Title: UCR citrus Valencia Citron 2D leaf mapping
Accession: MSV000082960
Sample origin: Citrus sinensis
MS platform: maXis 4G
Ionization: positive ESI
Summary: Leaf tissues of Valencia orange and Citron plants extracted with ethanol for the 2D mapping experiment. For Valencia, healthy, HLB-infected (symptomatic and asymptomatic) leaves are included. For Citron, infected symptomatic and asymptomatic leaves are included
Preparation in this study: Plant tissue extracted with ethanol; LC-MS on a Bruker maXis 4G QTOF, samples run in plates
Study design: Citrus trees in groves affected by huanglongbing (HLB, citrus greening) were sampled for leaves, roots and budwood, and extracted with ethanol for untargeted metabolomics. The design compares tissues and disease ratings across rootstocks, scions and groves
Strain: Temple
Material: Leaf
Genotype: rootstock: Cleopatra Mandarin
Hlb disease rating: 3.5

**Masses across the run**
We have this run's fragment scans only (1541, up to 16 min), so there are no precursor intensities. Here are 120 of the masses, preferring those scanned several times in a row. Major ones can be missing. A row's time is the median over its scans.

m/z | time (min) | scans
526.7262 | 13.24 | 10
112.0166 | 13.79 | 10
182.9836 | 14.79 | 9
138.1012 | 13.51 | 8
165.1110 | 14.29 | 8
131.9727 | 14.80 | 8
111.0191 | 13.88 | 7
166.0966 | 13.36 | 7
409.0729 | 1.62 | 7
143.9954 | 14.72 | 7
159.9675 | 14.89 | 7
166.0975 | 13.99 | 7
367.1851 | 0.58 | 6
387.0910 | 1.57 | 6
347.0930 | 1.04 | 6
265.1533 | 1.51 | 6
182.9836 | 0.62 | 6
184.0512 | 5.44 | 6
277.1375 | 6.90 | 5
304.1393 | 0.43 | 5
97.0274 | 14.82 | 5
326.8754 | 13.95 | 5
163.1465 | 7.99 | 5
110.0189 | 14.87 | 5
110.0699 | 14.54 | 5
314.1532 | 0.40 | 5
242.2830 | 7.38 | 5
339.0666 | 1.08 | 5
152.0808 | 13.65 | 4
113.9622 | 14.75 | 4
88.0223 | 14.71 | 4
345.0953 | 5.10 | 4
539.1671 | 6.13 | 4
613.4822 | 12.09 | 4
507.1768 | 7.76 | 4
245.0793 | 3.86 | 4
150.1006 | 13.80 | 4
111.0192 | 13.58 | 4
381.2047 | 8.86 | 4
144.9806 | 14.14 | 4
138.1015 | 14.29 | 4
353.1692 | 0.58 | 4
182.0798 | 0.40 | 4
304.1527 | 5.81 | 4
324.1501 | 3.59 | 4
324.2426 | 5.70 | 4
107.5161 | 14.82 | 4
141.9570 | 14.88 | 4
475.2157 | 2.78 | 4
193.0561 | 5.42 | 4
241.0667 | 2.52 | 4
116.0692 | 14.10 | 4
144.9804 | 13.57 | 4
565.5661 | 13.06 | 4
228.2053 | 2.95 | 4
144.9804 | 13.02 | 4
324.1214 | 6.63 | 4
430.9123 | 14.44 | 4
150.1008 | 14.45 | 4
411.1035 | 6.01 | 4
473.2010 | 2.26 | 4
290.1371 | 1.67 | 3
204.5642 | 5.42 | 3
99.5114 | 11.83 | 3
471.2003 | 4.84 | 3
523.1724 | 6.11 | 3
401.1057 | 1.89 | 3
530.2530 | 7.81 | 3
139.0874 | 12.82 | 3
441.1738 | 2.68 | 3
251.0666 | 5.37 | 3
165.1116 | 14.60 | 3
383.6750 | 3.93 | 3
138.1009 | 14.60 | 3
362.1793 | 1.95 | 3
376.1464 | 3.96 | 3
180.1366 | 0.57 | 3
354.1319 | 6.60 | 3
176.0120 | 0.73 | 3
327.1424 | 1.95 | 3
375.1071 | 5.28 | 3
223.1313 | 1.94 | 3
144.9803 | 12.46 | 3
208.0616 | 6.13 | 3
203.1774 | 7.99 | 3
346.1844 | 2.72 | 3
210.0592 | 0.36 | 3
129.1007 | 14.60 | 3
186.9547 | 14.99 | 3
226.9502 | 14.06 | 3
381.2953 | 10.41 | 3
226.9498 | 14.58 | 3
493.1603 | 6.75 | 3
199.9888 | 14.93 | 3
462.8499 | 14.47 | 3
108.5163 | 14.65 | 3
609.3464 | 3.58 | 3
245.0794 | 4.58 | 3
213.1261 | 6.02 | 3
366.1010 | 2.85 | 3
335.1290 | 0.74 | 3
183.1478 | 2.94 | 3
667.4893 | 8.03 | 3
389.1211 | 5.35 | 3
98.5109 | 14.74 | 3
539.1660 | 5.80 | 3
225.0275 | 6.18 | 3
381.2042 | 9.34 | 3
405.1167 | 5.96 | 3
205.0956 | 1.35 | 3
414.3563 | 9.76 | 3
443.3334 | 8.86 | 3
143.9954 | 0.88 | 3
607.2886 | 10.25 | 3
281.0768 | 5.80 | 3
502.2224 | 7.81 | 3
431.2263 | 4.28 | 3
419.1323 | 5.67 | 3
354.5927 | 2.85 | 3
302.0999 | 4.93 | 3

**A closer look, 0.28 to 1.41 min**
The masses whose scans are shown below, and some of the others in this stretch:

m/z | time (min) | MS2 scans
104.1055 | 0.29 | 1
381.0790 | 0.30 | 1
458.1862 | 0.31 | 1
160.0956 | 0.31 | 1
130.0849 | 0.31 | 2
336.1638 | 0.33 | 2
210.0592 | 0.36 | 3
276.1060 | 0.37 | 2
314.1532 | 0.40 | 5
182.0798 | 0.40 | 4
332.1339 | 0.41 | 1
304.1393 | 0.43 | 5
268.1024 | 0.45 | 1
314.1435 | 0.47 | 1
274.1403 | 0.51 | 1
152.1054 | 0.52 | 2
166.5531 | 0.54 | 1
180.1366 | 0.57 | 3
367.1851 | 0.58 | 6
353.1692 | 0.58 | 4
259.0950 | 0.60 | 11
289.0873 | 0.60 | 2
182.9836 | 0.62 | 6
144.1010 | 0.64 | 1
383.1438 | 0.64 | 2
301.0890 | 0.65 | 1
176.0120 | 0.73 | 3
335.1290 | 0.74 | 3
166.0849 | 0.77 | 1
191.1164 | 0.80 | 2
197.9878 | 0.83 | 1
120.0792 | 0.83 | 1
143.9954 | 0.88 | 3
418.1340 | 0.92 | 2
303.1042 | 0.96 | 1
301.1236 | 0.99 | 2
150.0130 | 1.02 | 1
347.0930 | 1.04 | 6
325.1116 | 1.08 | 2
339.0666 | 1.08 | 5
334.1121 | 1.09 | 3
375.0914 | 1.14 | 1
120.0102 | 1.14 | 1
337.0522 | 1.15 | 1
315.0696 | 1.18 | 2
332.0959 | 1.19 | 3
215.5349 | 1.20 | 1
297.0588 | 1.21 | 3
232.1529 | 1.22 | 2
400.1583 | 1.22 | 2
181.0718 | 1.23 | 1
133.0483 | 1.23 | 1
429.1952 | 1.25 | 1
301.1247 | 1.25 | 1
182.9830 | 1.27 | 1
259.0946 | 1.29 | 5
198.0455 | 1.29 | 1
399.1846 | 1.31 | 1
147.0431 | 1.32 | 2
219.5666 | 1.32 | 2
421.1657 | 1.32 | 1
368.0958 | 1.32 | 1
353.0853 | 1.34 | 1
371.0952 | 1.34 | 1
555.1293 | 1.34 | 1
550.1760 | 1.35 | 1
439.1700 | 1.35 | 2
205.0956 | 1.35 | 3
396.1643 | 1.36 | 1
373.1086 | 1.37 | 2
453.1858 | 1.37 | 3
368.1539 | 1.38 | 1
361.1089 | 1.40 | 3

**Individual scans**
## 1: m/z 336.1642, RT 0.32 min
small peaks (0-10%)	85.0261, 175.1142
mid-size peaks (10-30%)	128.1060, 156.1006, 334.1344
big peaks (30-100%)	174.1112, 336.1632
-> Likely formula C14H25NO8 ([M+H]+, ion C14H26NO8+). Confidence 0.84.
Annotated peaks:
  336.1632 precursor
  174.1112 C8H16NO3+
  156.1006 C8H14NO2+
  128.1060 C7H14NO+

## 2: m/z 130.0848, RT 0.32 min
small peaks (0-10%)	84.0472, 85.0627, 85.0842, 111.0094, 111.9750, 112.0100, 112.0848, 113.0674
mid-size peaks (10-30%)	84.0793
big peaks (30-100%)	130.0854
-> Mass differences fit CH2O2 to 84.0793. Low-mass fragments fit 84.0793 C5H10N+. Often a marker: 84.0793 (lysine or pipecolate immonium); isomers are possible. No formula scored well. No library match.

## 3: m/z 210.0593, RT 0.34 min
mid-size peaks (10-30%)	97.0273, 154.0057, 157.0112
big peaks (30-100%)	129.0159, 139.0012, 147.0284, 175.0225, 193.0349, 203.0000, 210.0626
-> Tentative composition C6H12NO7+. Confidence 0.68.
Annotated peaks:
  210.0626 precursor
  193.0349 C6H9O7+ (NH3 lost)
  175.0225 C6H7O6+ (H2O + NH3 lost)
  147.0284 C5H7O5+ (CH5NO2 lost)
  97.0273 C5H5O2+

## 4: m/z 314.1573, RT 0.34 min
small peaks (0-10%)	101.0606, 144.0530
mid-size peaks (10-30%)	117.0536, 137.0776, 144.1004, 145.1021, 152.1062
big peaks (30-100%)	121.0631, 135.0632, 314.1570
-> Tentative composition C15H24NO6+. A better scan would help confirm this.

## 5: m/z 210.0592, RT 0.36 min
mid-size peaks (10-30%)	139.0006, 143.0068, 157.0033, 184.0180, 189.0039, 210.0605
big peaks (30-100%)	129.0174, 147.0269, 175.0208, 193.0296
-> The ion is C6H12NO7+. A better scan would help confirm this.

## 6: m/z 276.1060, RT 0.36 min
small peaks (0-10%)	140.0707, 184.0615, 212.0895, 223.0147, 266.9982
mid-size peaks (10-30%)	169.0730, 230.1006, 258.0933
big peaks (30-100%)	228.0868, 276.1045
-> Mass differences fit CH2O2 to 230.1006, CH2O2 + H2O to 212.0895. No formula scored well. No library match.

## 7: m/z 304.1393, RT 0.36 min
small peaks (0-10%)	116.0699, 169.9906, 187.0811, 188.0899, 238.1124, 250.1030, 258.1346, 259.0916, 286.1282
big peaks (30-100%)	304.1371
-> Mass differences fit H2O to 286.1282, CH2O2 to 258.1346. Low-mass fragments fit 116.0699 C5H10NO2+. No formula scored well. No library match.

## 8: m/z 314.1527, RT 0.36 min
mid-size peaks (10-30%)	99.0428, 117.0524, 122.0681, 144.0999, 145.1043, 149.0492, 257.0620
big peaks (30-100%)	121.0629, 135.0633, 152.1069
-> Ranked ion formulas (unconfirmed): C14H24N3O3S+, score 0.14. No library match.

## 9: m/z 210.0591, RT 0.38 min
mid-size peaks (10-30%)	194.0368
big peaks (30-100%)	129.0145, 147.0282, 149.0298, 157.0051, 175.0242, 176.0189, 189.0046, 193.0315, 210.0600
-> The ion is C6H12NO7+. A better scan would help confirm this.

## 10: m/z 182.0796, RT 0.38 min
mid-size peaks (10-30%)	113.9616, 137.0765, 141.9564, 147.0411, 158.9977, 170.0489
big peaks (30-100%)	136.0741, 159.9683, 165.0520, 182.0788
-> Mass differences fit NH3 to 165.0520, CH2O2 to 136.0741. No formula scored well. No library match.

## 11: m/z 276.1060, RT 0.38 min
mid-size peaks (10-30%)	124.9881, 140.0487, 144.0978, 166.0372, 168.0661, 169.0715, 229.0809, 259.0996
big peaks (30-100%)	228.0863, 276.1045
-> No formula scored well. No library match.

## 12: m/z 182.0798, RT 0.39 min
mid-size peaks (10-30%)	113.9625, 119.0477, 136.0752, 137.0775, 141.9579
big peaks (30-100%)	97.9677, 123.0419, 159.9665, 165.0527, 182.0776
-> Mass differences fit NH3 to 165.0527, CH2O2 to 136.0752. No formula scored well. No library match.

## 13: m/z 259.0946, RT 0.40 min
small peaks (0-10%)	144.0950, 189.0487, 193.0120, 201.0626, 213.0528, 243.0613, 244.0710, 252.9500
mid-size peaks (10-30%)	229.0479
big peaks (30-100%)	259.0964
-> The ion is C15H15O4+. A better scan would help confirm this.

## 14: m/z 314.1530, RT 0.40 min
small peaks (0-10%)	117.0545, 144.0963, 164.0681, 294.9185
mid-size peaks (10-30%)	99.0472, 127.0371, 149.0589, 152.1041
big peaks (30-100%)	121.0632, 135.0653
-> Low-mass fragments fit 117.0545 C5H9O3+. No formula scored well. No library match.

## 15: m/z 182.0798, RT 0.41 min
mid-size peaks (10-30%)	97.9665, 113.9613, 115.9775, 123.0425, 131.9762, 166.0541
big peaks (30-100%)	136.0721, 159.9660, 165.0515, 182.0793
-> Tentative composition C9H12NO3+. A better scan would help confirm this.

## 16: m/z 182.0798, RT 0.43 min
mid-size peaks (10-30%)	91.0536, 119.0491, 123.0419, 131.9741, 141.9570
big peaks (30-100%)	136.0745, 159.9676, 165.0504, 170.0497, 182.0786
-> Likely Tyrosine, NC(Cc1ccc(O)cc1)C(=O)O (C9H11NO3, [M+H]+).

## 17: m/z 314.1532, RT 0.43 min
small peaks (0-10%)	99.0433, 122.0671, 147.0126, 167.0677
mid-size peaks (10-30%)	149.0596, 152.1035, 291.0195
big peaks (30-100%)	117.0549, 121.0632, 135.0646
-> Ranked ion formulas (unconfirmed): C14H24N3O3S+, score 0.23. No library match.

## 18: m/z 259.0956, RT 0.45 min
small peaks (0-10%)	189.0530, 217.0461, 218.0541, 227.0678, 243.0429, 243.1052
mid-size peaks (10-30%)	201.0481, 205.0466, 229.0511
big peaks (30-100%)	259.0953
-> The ion is C15H15O4+. A better scan would help confirm this.

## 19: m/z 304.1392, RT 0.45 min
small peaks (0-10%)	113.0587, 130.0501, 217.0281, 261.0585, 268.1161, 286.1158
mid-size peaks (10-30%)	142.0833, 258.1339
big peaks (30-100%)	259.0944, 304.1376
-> Mass differences fit 2 H2O to 268.1161, CH2O2 to 258.1339. Low-mass fragments fit 130.0501 C5H8NO3+. No formula scored well. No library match.

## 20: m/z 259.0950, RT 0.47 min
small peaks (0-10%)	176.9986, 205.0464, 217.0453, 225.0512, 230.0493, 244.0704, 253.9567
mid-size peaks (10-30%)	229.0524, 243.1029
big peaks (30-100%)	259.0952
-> No formula scored well. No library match.

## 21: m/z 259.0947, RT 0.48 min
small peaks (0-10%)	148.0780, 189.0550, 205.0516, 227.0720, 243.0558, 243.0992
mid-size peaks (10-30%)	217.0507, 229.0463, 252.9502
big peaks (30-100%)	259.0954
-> The ion is C15H15O4+. A better scan would help confirm this.

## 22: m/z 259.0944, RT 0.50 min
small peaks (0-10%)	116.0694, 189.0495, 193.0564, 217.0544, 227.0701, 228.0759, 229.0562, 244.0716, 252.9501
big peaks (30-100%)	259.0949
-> The ion is C15H15O4+. A better scan would help confirm this.

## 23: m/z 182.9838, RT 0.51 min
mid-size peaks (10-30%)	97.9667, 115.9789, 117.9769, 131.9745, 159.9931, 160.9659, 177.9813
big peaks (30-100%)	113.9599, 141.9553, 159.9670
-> Reads as inorganic or metal-containing ion. Confidence 0.80.

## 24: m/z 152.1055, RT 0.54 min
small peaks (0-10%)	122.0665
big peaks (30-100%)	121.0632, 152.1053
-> The ion is C9H14NO+. Confidence 1.00.
Annotated peaks:
  152.1053 precursor
  121.0632 C8H9O+ (CH5N lost)

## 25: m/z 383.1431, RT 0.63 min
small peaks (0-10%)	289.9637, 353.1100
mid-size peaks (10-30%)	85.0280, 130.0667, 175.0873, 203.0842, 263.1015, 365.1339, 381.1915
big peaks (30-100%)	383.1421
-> Likely formula C17H22N2O8 ([M+H]+, ion C17H23N2O8+). A better scan would help confirm this. Confidence 0.85.
Annotated peaks:
  383.1421 precursor
  365.1339 C17H21N2O7+ (H2O lost)
  263.1015 C13H15N2O4+
  203.0842 C16H11+
  175.0873 C10H11N2O+
  85.0280 C4H5O2+

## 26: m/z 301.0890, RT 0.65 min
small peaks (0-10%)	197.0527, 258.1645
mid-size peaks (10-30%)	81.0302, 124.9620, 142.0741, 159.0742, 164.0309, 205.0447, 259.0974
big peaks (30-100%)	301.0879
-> Tentative composition C11H18NaO8+. This ion alone may not settle the call.

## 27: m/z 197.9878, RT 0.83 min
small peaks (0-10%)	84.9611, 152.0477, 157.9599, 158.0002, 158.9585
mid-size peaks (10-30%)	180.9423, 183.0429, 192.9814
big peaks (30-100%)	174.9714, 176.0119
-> Reads as inorganic or metal-containing ion. A better scan would help confirm this. Confidence 0.76.

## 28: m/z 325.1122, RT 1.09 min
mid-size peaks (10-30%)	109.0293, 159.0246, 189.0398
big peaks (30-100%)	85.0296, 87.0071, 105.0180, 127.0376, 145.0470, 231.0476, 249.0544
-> The ion is C12H21O10+. Confidence 0.92.
Annotated peaks:
  231.0476 C9H11O7+
  189.0398 C7H9O6+
  127.0376 C6H7O3+
  109.0293 C6H5O2+
  105.0180 C3H5O4+
  87.0071 C3H3O3+
  85.0296 C4H5O2+

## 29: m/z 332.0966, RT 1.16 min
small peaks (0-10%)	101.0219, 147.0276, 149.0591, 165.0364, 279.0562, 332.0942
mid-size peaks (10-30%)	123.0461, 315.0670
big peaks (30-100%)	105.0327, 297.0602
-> Likely formula C13H14O9 ([M+NH4]+, ion C13H18NO9+). Confidence 0.97.
Ranked candidates for C13H14O9 [M+NH4]+:
  2-benzoyloxy-3,4,5-trihydroxyhexanedioic acid, O=C(OC(C(=O)O)C(O)C(O)C(O)C(=O)O)c1ccccc1 50%
  O=C(OC(C(O)C(=O)O)C(O)C(O)C(=O)O)c1ccccc1 (in silico) 4%
  other 46%
Annotated peaks:
  332.0942 precursor
  297.0602 C13H13O8+ (H2O + NH3 lost)
  149.0591 C9H9O2+
  147.0276 C5H7O5+
  105.0327 C7H5O+
  101.0219 C4H5O3+

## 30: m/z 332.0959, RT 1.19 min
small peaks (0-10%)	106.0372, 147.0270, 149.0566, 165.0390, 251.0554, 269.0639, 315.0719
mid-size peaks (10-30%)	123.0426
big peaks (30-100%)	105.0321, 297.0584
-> Likely formula C13H14O9 ([M+NH4]+, ion C13H18NO9+). Confidence 0.98.
Ranked candidates for C13H14O9 [M+NH4]+:
  2-benzoyloxy-3,4,5-trihydroxyhexanedioic acid, O=C(OC(C(=O)O)C(O)C(O)C(O)C(=O)O)c1ccccc1 50%
  O=C(OC(C(O)C(=O)O)C(O)C(O)C(=O)O)c1ccccc1 (in silico) 4%
  other 46%
Annotated peaks:
  315.0719 C13H15O9+ (NH3 lost)
  297.0584 C13H13O8+ (H2O + NH3 lost)
  269.0639 C12H13O7+ (CH5NO2 lost)
  251.0554 C12H11O6+
  165.0390 C5H9O6+
  123.0426 C7H7O2+
  105.0321 C7H5O+

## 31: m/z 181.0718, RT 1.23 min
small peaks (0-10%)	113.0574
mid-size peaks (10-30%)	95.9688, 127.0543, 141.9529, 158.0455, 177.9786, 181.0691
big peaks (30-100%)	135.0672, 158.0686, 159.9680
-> Tentative composition C7H9N4O2+. A better scan would help confirm this. Some main peaks are unassigned, so the spectrum may be mixed.

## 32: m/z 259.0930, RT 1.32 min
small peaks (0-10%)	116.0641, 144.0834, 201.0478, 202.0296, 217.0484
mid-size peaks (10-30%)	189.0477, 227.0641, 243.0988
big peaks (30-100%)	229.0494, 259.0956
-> No formula scored well. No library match.

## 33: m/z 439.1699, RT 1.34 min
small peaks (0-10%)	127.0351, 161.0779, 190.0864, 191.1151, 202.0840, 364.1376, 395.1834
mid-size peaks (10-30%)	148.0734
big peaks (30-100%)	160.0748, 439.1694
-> Likely formula C20H26N2O9 ([M+H]+, ion C20H27N2O9+). Confidence 0.97.
Ranked candidates for C20H26N2O9 [M+H]+:
  CNCCc1c[nH]c2ccc(OC3OC(COC(=O)CC(=O)O)C(O)C(O)C3O)cc12 (in silico) 18%
  other 82%
Annotated peaks:
  439.1694 precursor
  395.1834 C19H27N2O7+ (CO2 lost)
  364.1376 C18H22NO7+ (C2H5NO2 lost)
  190.0864 C11H12NO2+
  160.0748 C10H10NO+

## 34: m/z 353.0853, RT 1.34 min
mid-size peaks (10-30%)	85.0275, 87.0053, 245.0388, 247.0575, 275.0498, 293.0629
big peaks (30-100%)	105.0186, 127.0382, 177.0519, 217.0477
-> Tentative composition C16H17O9+. Confidence 0.74.
Annotated peaks:
  293.0629 C14H13O7+ (C2H4O2 lost)
  247.0575 C13H11O5+
  217.0477 C12H9O4+
  127.0382 C6H7O3+
  105.0186 C3H5O4+
  85.0275 C4H5O2+

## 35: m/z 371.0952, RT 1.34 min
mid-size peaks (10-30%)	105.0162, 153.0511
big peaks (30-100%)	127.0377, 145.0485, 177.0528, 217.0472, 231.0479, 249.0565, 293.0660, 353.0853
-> Tentative composition C16H19O10+. A better scan would help confirm this. Confidence 0.80.
Annotated peaks:
  353.0853 C16H17O9+ (H2O lost)
  293.0660 C14H13O7+ (C2H6O3 lost)
  231.0479 C9H11O7+
  177.0528 C10H9O3+
  145.0485 C6H9O4+
  127.0377 C6H7O3+

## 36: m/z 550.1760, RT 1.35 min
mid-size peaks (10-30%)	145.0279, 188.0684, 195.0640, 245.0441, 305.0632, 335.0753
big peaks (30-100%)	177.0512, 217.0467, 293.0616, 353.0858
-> Tentative composition C22H32NO15+. Confidence 0.51.
Annotated peaks:
  353.0858 C16H17O9+
  245.0441 C13H9O5+
  195.0640 C10H11O4+
  145.0279 C9H5O2+

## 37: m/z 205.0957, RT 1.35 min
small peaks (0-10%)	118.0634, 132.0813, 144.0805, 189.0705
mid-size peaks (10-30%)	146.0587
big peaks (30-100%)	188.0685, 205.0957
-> [M+H]+, C11H12N2O2, NC(Cc1c[nH]c2ccccc12)C(=O)O, Tryptophan [level 2] Could also be O=C(O)CNCc1c[nH]c2ccccc12.
Annotated peaks:
  205.0957 precursor
  146.0587 C9H8NO+ (C2H5NO lost)
  144.0805 C10H10N+ (CH3NO2 lost)
  132.0813 C9H10N+ (C2H3NO2 lost)

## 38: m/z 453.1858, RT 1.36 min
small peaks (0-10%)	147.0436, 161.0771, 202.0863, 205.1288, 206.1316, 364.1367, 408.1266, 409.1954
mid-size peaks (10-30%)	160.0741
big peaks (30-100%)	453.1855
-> Likely formula C21H28N2O9 ([M+H]+, ion C21H29N2O9+). Confidence 0.91.
Ranked candidates for C21H28N2O9 [M+H]+:
  CN(C)CCc1c[nH]c2ccc(OC3OC(COC(=O)CC(=O)O)C(O)C(O)C3O)cc12 (in silico) 12%
  CN(C)CCc1c[nH]c2cccc(OC3OC(COC(=O)CC(=O)O)C(O)C(O)C3O)c12 (in silico) 6%
  other 82%
Annotated peaks:
  453.1855 precursor
  409.1954 C20H29N2O7+ (CO2 lost)
  408.1266 C19H22NO9+ (C2H7N lost)
  364.1367 C18H22NO7+ (C3H7NO2 lost)
  202.0863 C12H12NO2+
  160.0741 C10H10NO+
  147.0436 C9H7O2+

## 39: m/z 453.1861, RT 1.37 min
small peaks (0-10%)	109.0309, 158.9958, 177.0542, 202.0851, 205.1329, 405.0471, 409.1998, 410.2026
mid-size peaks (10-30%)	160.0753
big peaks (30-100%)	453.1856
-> Likely formula C21H28N2O9 ([M+H]+, ion C21H29N2O9+). Confidence 0.92.
Ranked candidates for C21H28N2O9 [M+H]+:
  CN(C)CCc1c[nH]c2ccc(OC3OC(COC(=O)CC(=O)O)C(O)C(O)C3O)cc12 (in silico) 12%
  CN(C)CCc1c[nH]c2cccc(OC3OC(COC(=O)CC(=O)O)C(O)C(O)C3O)c12 (in silico) 6%
  other 82%
Annotated peaks:
  453.1856 precursor
  409.1998 C20H29N2O7+ (CO2 lost)
  205.1329 C12H17N2O+
  202.0851 C12H12NO2+
  177.0542 C10H9O3+
  160.0753 C10H10NO+

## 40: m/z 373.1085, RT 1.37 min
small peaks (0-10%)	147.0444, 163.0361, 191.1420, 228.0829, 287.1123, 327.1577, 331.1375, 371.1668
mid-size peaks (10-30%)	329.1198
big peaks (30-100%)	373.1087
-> Tentative composition C14H22NaO10+. A better scan would help confirm this. Confidence 0.84.
Annotated peaks:
  373.1087 precursor
  329.1198 C13H22NaO8+ (CO2 lost)
  163.0361 C7H8NaO3+
  147.0444 C9H7O2+

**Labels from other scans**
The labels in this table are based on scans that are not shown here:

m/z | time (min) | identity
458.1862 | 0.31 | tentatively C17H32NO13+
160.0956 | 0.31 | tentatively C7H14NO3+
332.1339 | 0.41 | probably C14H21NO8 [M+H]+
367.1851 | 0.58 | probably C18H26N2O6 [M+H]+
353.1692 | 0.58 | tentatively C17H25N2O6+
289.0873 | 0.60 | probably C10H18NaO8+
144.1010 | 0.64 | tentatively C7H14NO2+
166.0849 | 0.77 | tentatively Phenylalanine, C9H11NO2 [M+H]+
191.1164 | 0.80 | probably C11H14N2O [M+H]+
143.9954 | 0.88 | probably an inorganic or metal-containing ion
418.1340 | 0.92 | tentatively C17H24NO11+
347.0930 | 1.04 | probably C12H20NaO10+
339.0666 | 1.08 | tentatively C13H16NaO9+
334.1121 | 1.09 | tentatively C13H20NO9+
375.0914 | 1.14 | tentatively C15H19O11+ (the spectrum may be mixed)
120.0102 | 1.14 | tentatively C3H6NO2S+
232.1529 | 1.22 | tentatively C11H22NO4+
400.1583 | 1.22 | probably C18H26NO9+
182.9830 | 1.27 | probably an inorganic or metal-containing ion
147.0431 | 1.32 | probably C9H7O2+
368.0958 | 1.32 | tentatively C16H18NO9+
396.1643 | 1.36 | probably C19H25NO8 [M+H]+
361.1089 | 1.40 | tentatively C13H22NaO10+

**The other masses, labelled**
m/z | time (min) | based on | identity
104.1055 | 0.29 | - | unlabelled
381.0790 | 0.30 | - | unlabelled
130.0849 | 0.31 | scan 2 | unlabelled
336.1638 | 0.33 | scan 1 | probably C14H25NO8 [M+H]+
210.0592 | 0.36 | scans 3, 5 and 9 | tentatively C6H12NO7+
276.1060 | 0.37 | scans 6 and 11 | unlabelled
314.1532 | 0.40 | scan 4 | tentatively C15H24NO6+
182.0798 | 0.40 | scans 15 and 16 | likely Tyrosine, C9H11NO3 [M+H]+
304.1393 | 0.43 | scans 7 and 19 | unlabelled
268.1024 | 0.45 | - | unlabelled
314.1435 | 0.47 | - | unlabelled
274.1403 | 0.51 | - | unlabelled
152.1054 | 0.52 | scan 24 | C9H14NO+
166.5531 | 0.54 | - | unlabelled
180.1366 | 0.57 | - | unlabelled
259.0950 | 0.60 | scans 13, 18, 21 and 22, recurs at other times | probably C15H15O4+ (perhaps background, or a peak's tail)
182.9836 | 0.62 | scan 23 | probably an inorganic or metal-containing ion
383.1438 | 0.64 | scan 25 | probably C17H22N2O8 [M+H]+
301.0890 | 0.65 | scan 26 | tentatively C11H18NaO8+
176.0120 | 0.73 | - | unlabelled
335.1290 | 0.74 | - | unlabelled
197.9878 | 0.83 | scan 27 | probably an inorganic or metal-containing ion
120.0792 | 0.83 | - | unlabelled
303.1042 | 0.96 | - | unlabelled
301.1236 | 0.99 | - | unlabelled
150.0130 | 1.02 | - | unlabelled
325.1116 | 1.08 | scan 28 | C12H21O10+
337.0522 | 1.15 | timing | probably [M+Na]+ of the molecule that gives 332.0959 (C13H14O9)
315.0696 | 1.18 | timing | probably [M+H]+ of the molecule that gives 332.0959 (C13H14O9)
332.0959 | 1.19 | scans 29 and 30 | probably C13H14O9 [M+NH4]+
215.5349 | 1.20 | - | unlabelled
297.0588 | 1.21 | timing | probably [M+H-H2O]+ of the molecule that gives 332.0959 (C13H14O9)
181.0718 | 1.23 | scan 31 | tentatively C7H9N4O2+ (the spectrum may be mixed)
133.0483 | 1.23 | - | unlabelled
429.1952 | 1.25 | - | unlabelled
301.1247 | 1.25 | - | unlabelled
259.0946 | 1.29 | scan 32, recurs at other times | unlabelled (perhaps background, or a peak's tail)
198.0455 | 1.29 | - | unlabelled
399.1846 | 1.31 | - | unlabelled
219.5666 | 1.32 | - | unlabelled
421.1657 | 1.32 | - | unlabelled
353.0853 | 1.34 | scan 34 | tentatively C16H17O9+
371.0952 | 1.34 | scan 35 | tentatively C16H19O10+
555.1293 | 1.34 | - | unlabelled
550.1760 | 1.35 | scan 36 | tentatively C22H32NO15+
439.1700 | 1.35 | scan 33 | probably C20H26N2O9 [M+H]+
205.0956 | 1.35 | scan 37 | putatively Tryptophan or an isomer, C11H12N2O2 [M+H]+
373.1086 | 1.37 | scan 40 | tentatively C14H22NaO10+
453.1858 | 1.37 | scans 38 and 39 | probably C21H28N2O9 [M+H]+
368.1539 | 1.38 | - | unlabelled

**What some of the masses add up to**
- At 1.19 min, 4 masses probably come from one molecule, C13H14O9: 332.0959 [M+NH4]+, 315.0696 [M+H]+, 337.0522 [M+Na]+ and 297.0588 [M+H-H2O]+.